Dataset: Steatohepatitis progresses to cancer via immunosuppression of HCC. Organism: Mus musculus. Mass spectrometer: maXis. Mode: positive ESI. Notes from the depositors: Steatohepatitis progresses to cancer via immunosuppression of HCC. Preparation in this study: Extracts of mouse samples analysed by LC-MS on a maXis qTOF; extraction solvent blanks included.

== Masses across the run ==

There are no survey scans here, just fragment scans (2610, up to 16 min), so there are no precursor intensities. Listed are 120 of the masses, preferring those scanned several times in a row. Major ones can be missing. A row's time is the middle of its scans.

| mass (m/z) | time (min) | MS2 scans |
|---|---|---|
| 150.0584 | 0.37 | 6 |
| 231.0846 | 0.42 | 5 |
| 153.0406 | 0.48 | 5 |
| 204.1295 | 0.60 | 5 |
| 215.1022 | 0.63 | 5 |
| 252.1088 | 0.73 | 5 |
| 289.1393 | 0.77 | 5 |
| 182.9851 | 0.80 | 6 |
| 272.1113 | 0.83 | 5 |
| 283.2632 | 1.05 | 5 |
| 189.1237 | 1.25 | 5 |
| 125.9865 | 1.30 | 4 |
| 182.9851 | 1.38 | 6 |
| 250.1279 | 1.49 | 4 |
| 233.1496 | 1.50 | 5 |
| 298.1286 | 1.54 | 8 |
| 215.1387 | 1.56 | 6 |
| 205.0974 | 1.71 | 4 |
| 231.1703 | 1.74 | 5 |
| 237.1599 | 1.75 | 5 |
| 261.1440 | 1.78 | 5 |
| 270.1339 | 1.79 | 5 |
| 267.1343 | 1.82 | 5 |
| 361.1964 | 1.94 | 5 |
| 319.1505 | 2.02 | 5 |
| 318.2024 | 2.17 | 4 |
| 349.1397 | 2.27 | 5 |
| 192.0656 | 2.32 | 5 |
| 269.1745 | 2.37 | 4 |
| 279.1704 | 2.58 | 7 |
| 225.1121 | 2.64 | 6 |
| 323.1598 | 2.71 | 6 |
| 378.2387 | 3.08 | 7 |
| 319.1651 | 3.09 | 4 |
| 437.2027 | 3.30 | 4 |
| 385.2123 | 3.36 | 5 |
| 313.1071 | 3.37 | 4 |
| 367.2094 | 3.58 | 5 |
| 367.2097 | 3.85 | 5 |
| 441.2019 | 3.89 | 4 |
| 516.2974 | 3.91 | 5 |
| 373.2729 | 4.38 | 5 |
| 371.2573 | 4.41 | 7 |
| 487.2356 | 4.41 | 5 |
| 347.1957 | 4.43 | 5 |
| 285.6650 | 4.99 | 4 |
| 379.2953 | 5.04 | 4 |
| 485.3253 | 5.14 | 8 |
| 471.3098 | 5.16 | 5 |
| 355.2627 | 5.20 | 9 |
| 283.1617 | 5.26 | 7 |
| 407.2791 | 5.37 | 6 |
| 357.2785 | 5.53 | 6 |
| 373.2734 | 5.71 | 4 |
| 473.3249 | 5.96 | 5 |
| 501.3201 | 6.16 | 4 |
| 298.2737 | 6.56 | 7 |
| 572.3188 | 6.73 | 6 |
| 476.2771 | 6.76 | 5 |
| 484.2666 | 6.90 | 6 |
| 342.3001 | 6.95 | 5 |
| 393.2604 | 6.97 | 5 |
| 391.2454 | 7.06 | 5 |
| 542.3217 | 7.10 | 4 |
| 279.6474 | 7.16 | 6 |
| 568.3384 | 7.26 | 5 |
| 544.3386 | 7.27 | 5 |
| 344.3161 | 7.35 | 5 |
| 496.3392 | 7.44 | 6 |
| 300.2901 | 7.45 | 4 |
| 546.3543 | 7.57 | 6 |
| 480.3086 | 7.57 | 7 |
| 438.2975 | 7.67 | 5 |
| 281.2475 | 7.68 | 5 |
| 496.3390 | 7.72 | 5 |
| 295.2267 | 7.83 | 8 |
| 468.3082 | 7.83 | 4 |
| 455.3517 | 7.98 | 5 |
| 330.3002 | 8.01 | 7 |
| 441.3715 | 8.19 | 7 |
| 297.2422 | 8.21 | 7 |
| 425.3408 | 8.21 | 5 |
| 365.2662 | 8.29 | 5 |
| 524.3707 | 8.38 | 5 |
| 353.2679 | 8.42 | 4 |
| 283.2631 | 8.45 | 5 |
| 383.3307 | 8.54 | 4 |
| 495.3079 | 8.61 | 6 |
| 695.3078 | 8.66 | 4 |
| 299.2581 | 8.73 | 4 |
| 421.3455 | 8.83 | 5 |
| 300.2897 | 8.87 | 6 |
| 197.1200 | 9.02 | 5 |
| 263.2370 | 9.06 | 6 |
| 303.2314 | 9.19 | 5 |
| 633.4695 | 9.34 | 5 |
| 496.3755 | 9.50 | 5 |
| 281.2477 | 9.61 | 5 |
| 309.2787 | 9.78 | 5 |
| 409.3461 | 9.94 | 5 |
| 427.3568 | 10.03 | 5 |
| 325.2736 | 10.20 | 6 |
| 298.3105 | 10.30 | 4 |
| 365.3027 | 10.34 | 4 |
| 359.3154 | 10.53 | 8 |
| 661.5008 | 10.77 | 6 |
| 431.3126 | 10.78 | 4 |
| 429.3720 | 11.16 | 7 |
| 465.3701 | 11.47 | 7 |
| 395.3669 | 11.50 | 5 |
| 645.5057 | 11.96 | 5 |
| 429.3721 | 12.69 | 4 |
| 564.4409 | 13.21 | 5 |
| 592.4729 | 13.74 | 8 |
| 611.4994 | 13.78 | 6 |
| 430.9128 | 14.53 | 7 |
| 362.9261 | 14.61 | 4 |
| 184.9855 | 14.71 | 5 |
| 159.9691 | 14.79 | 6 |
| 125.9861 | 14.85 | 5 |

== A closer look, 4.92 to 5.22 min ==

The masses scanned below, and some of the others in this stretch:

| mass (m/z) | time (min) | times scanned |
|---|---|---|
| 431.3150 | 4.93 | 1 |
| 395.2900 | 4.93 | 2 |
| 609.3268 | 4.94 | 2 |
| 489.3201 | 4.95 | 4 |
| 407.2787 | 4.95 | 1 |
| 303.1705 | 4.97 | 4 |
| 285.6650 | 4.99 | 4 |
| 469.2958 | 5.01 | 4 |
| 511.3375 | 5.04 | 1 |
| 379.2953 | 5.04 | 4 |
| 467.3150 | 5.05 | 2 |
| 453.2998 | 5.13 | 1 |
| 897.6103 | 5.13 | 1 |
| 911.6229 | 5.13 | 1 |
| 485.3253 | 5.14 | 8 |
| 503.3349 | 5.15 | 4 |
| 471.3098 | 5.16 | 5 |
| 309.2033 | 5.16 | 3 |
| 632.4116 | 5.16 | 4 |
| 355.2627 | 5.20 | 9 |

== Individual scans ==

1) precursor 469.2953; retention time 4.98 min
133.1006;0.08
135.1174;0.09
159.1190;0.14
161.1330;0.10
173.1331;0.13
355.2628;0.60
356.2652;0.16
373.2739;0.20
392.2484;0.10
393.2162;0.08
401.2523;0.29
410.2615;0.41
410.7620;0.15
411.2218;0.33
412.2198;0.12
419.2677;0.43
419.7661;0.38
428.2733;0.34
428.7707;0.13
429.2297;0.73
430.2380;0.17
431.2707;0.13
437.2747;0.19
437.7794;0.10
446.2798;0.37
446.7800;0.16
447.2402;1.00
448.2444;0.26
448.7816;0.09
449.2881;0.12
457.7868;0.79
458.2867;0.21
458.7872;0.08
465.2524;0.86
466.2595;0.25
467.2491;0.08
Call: Mass differences fit HF to 449.2881. By mass alone: 133.1006 C10H13+. No confident formula. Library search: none.

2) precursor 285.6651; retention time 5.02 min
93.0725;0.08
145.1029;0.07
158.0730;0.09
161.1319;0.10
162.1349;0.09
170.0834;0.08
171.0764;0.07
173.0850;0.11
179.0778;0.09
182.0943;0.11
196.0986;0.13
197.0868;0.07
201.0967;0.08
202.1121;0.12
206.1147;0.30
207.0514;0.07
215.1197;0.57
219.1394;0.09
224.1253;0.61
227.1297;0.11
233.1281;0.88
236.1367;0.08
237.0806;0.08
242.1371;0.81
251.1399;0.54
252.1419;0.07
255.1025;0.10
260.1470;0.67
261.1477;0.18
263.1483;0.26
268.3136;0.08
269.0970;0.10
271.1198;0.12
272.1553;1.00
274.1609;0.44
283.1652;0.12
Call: No confident formula. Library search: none.

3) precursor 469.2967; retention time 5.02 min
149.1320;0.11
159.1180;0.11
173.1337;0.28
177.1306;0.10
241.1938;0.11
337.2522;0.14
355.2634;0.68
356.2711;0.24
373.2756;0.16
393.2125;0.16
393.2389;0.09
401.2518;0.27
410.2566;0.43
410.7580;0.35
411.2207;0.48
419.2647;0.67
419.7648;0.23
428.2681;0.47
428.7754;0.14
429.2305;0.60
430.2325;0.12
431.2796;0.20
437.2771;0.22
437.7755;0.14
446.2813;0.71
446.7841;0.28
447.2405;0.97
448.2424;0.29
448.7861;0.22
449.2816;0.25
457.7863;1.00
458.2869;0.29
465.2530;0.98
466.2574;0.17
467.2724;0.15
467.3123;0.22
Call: By mass alone: 149.1320 C11H17+. No confident formula. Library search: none.

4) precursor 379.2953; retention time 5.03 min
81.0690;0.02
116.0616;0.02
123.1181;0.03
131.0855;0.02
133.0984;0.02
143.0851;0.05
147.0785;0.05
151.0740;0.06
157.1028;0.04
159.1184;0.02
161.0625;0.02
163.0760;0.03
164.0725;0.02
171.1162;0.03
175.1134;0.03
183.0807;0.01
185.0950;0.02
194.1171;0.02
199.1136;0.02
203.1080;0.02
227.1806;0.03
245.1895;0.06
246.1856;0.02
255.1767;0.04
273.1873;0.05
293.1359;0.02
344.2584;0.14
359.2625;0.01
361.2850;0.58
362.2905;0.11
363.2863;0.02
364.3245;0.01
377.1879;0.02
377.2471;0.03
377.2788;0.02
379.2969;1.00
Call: Ion formula probably C22H39N2O3+. This scan alone may not settle the call. Confidence 0.88.
Fragment ions:
  m/z 379.2969 C22H39N2O3+ precursor
  m/z 361.2850 C22H37N2O2+ (H2O lost)
  m/z 344.2584 C22H34NO2+ (H2O + NH3 lost)
  m/z 245.1895 C17H25O+
  m/z 185.0950 C13H13O+
  m/z 171.1162 C13H15+
  m/z 163.0760 C10H11O2+
  m/z 143.0851 C11H11+

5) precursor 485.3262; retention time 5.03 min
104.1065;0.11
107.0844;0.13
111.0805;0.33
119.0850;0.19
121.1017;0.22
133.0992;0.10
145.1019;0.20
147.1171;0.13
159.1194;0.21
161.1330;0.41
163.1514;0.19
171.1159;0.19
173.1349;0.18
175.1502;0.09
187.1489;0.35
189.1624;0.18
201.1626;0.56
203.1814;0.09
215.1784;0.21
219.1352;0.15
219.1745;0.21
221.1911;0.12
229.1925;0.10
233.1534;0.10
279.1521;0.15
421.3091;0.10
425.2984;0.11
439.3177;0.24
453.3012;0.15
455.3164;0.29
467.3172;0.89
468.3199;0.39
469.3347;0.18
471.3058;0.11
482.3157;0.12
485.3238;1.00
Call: Composition C30H45O5+; not identified further. This scan alone may not settle the call.

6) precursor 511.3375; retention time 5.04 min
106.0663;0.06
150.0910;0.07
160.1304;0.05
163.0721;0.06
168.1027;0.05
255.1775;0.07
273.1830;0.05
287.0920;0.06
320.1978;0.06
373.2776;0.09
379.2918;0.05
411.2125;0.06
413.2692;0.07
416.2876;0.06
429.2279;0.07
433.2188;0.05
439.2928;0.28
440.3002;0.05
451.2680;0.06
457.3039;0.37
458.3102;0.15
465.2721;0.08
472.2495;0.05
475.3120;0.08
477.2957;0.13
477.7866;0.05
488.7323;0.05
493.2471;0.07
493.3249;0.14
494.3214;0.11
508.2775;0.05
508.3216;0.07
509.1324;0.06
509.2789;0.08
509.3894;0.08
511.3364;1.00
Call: Ion formula probably C27H47N2O7+.

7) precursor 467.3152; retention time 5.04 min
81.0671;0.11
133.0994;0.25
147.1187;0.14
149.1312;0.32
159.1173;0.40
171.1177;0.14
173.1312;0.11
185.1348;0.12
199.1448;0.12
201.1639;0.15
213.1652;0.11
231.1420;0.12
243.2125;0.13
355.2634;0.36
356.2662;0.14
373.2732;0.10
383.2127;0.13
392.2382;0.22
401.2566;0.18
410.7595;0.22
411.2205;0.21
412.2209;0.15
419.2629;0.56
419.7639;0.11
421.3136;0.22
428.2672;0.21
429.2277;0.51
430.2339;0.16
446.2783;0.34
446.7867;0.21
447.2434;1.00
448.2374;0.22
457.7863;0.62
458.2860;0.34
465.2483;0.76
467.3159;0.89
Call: Ion formula probably C30H43O4+. This scan alone may not settle the call. Some main peaks are unassigned, so the spectrum may be mixed.

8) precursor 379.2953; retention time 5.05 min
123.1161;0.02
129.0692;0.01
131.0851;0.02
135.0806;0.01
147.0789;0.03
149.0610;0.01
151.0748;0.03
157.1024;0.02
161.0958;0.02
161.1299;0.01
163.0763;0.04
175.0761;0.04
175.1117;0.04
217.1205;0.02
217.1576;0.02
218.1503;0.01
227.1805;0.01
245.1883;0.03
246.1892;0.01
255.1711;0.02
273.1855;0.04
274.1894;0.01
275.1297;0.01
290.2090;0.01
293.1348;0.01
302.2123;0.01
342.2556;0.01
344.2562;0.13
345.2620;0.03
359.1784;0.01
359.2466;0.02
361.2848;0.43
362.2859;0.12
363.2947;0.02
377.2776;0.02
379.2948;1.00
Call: Ion formula probably C22H39N2O3+. This scan alone may not settle the call. Confidence 0.88.
Fragment ions:
  m/z 379.2948 C22H39N2O3+ precursor
  m/z 361.2848 C22H37N2O2+ (H2O lost)
  m/z 255.1711 C13H23N2O3+
  m/z 175.1117 C12H15O+
  m/z 175.0761 C11H11O2+
  m/z 161.0958 C11H13O+
  m/z 151.0748 C9H11O2+
  m/z 131.0851 C10H11+
  m/z 123.1161 C9H15+

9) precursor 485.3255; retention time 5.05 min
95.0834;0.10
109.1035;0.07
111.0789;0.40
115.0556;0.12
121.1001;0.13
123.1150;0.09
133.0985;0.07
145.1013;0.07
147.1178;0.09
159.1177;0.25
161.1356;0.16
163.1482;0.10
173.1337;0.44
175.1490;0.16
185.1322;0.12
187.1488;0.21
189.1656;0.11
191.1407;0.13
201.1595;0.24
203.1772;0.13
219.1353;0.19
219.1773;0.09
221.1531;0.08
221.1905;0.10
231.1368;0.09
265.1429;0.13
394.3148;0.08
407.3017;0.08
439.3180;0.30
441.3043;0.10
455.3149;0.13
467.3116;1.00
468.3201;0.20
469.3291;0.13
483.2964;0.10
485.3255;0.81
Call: Composition C30H45O5+; not identified further. This scan alone may not settle the call.

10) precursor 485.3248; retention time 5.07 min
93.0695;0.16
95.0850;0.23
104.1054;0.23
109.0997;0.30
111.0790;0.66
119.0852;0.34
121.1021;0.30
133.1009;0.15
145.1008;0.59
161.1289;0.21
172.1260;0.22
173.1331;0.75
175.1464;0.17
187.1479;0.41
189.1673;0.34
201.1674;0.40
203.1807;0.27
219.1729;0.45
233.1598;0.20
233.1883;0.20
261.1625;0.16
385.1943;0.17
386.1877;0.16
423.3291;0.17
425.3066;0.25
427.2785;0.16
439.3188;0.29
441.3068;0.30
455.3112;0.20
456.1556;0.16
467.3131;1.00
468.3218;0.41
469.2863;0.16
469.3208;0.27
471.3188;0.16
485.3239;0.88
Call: Ion formula probably C30H45O5+.

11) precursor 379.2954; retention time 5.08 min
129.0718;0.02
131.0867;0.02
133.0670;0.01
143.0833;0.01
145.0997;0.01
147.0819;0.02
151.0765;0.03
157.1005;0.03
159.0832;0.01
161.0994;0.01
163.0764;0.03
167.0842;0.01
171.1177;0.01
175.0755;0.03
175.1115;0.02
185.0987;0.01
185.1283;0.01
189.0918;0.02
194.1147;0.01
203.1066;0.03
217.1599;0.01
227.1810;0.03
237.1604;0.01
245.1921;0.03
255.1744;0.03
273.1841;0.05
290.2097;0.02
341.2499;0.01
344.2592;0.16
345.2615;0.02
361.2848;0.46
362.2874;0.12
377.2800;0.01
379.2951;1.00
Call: Ion formula probably C22H39N2O3+. This scan alone may not settle the call. Confidence 0.88.
Fragment ions:
  m/z 379.2951 C22H39N2O3+ precursor
  m/z 361.2848 C22H37N2O2+ (H2O lost)
  m/z 344.2592 C22H34NO2+ (H2O + NH3 lost)
  m/z 203.1066 C13H15O2+
  m/z 189.0918 C12H13O2+
  m/z 175.1115 C12H15O+
  m/z 175.0755 C11H11O2+
  m/z 157.1005 C12H13+

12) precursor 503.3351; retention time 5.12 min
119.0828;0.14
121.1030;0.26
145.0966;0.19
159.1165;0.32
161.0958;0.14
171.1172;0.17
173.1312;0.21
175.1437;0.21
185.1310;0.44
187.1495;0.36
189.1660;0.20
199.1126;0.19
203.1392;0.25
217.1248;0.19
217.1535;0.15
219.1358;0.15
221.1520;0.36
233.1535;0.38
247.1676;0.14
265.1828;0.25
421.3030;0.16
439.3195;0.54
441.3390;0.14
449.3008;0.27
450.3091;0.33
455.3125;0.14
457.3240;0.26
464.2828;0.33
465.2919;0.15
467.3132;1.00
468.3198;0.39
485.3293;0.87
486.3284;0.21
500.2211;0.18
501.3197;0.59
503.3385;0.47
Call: Composition C30H47O6+; not identified further. This scan alone may not settle the call.

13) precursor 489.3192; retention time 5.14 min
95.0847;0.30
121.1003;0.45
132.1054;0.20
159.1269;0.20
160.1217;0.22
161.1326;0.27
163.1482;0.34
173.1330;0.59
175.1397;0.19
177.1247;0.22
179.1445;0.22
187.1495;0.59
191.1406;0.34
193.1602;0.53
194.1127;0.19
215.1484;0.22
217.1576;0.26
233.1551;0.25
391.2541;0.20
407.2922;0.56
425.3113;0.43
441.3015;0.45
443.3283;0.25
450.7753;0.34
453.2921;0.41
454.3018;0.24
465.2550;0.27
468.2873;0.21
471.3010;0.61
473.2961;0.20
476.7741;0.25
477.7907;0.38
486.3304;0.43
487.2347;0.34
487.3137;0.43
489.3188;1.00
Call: Composition C29H45O6+; not identified further. This scan alone may not settle the call.

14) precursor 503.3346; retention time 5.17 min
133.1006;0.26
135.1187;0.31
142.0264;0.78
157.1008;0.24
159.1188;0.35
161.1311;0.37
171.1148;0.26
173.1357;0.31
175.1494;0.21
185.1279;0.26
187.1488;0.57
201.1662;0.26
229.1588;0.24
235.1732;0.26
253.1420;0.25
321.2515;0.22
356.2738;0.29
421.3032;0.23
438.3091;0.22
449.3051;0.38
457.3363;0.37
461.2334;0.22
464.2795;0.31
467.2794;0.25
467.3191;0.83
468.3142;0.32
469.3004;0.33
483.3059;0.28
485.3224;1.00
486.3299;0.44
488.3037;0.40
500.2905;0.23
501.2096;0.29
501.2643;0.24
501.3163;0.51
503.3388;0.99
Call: Composition C30H47O6+; not identified further. This scan alone may not settle the call.

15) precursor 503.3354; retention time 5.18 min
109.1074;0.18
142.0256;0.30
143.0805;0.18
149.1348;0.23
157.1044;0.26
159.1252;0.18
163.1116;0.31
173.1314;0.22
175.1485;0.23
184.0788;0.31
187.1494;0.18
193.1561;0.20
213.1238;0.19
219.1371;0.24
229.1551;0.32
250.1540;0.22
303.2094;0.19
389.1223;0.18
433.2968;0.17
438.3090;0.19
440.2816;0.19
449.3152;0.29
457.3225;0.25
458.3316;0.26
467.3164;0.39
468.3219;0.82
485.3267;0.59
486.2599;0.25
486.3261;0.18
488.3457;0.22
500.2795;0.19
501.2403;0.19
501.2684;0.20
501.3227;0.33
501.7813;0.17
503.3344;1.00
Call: Ion formula probably C30H47O6+.

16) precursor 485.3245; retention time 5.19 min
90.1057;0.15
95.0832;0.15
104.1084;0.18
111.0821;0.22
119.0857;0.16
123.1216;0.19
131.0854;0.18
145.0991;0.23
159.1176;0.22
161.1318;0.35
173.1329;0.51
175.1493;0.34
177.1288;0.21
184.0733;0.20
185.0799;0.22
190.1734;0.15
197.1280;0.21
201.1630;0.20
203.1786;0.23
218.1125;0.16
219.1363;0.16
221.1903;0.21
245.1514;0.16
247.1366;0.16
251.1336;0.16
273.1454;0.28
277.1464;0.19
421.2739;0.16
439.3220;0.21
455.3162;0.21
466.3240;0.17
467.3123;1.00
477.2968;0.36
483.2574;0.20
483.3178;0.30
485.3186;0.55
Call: By mass alone: 173.1329 C13H17+, 161.1318 C12H17+, 131.0854 C10H11+, 119.0857 C9H11+. No confident formula. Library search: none.

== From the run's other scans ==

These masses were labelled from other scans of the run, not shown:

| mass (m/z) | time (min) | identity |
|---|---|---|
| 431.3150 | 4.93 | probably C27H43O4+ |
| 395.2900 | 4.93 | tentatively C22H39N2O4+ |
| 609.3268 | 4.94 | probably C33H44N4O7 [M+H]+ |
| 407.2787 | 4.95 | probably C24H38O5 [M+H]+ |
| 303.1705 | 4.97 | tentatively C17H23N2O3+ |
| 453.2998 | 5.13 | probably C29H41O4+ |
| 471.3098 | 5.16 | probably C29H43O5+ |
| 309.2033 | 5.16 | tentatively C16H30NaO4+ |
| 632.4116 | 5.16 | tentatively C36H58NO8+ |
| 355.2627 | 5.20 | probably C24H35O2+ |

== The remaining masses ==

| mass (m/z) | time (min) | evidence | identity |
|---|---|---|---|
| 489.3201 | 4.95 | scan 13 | probably C29H45O6+ |
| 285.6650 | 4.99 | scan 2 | unlabelled |
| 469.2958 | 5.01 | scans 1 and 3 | unlabelled |
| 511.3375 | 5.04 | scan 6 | tentatively C27H47N2O7+ |
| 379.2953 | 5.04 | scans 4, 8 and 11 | tentatively C22H39N2O3+ |
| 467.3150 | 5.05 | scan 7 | tentatively C30H43O4+ (the spectrum may be mixed) |
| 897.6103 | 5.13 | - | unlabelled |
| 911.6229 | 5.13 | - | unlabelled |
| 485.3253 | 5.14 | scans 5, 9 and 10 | probably C30H45O5+ |
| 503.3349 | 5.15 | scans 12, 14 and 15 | probably C30H47O6+ |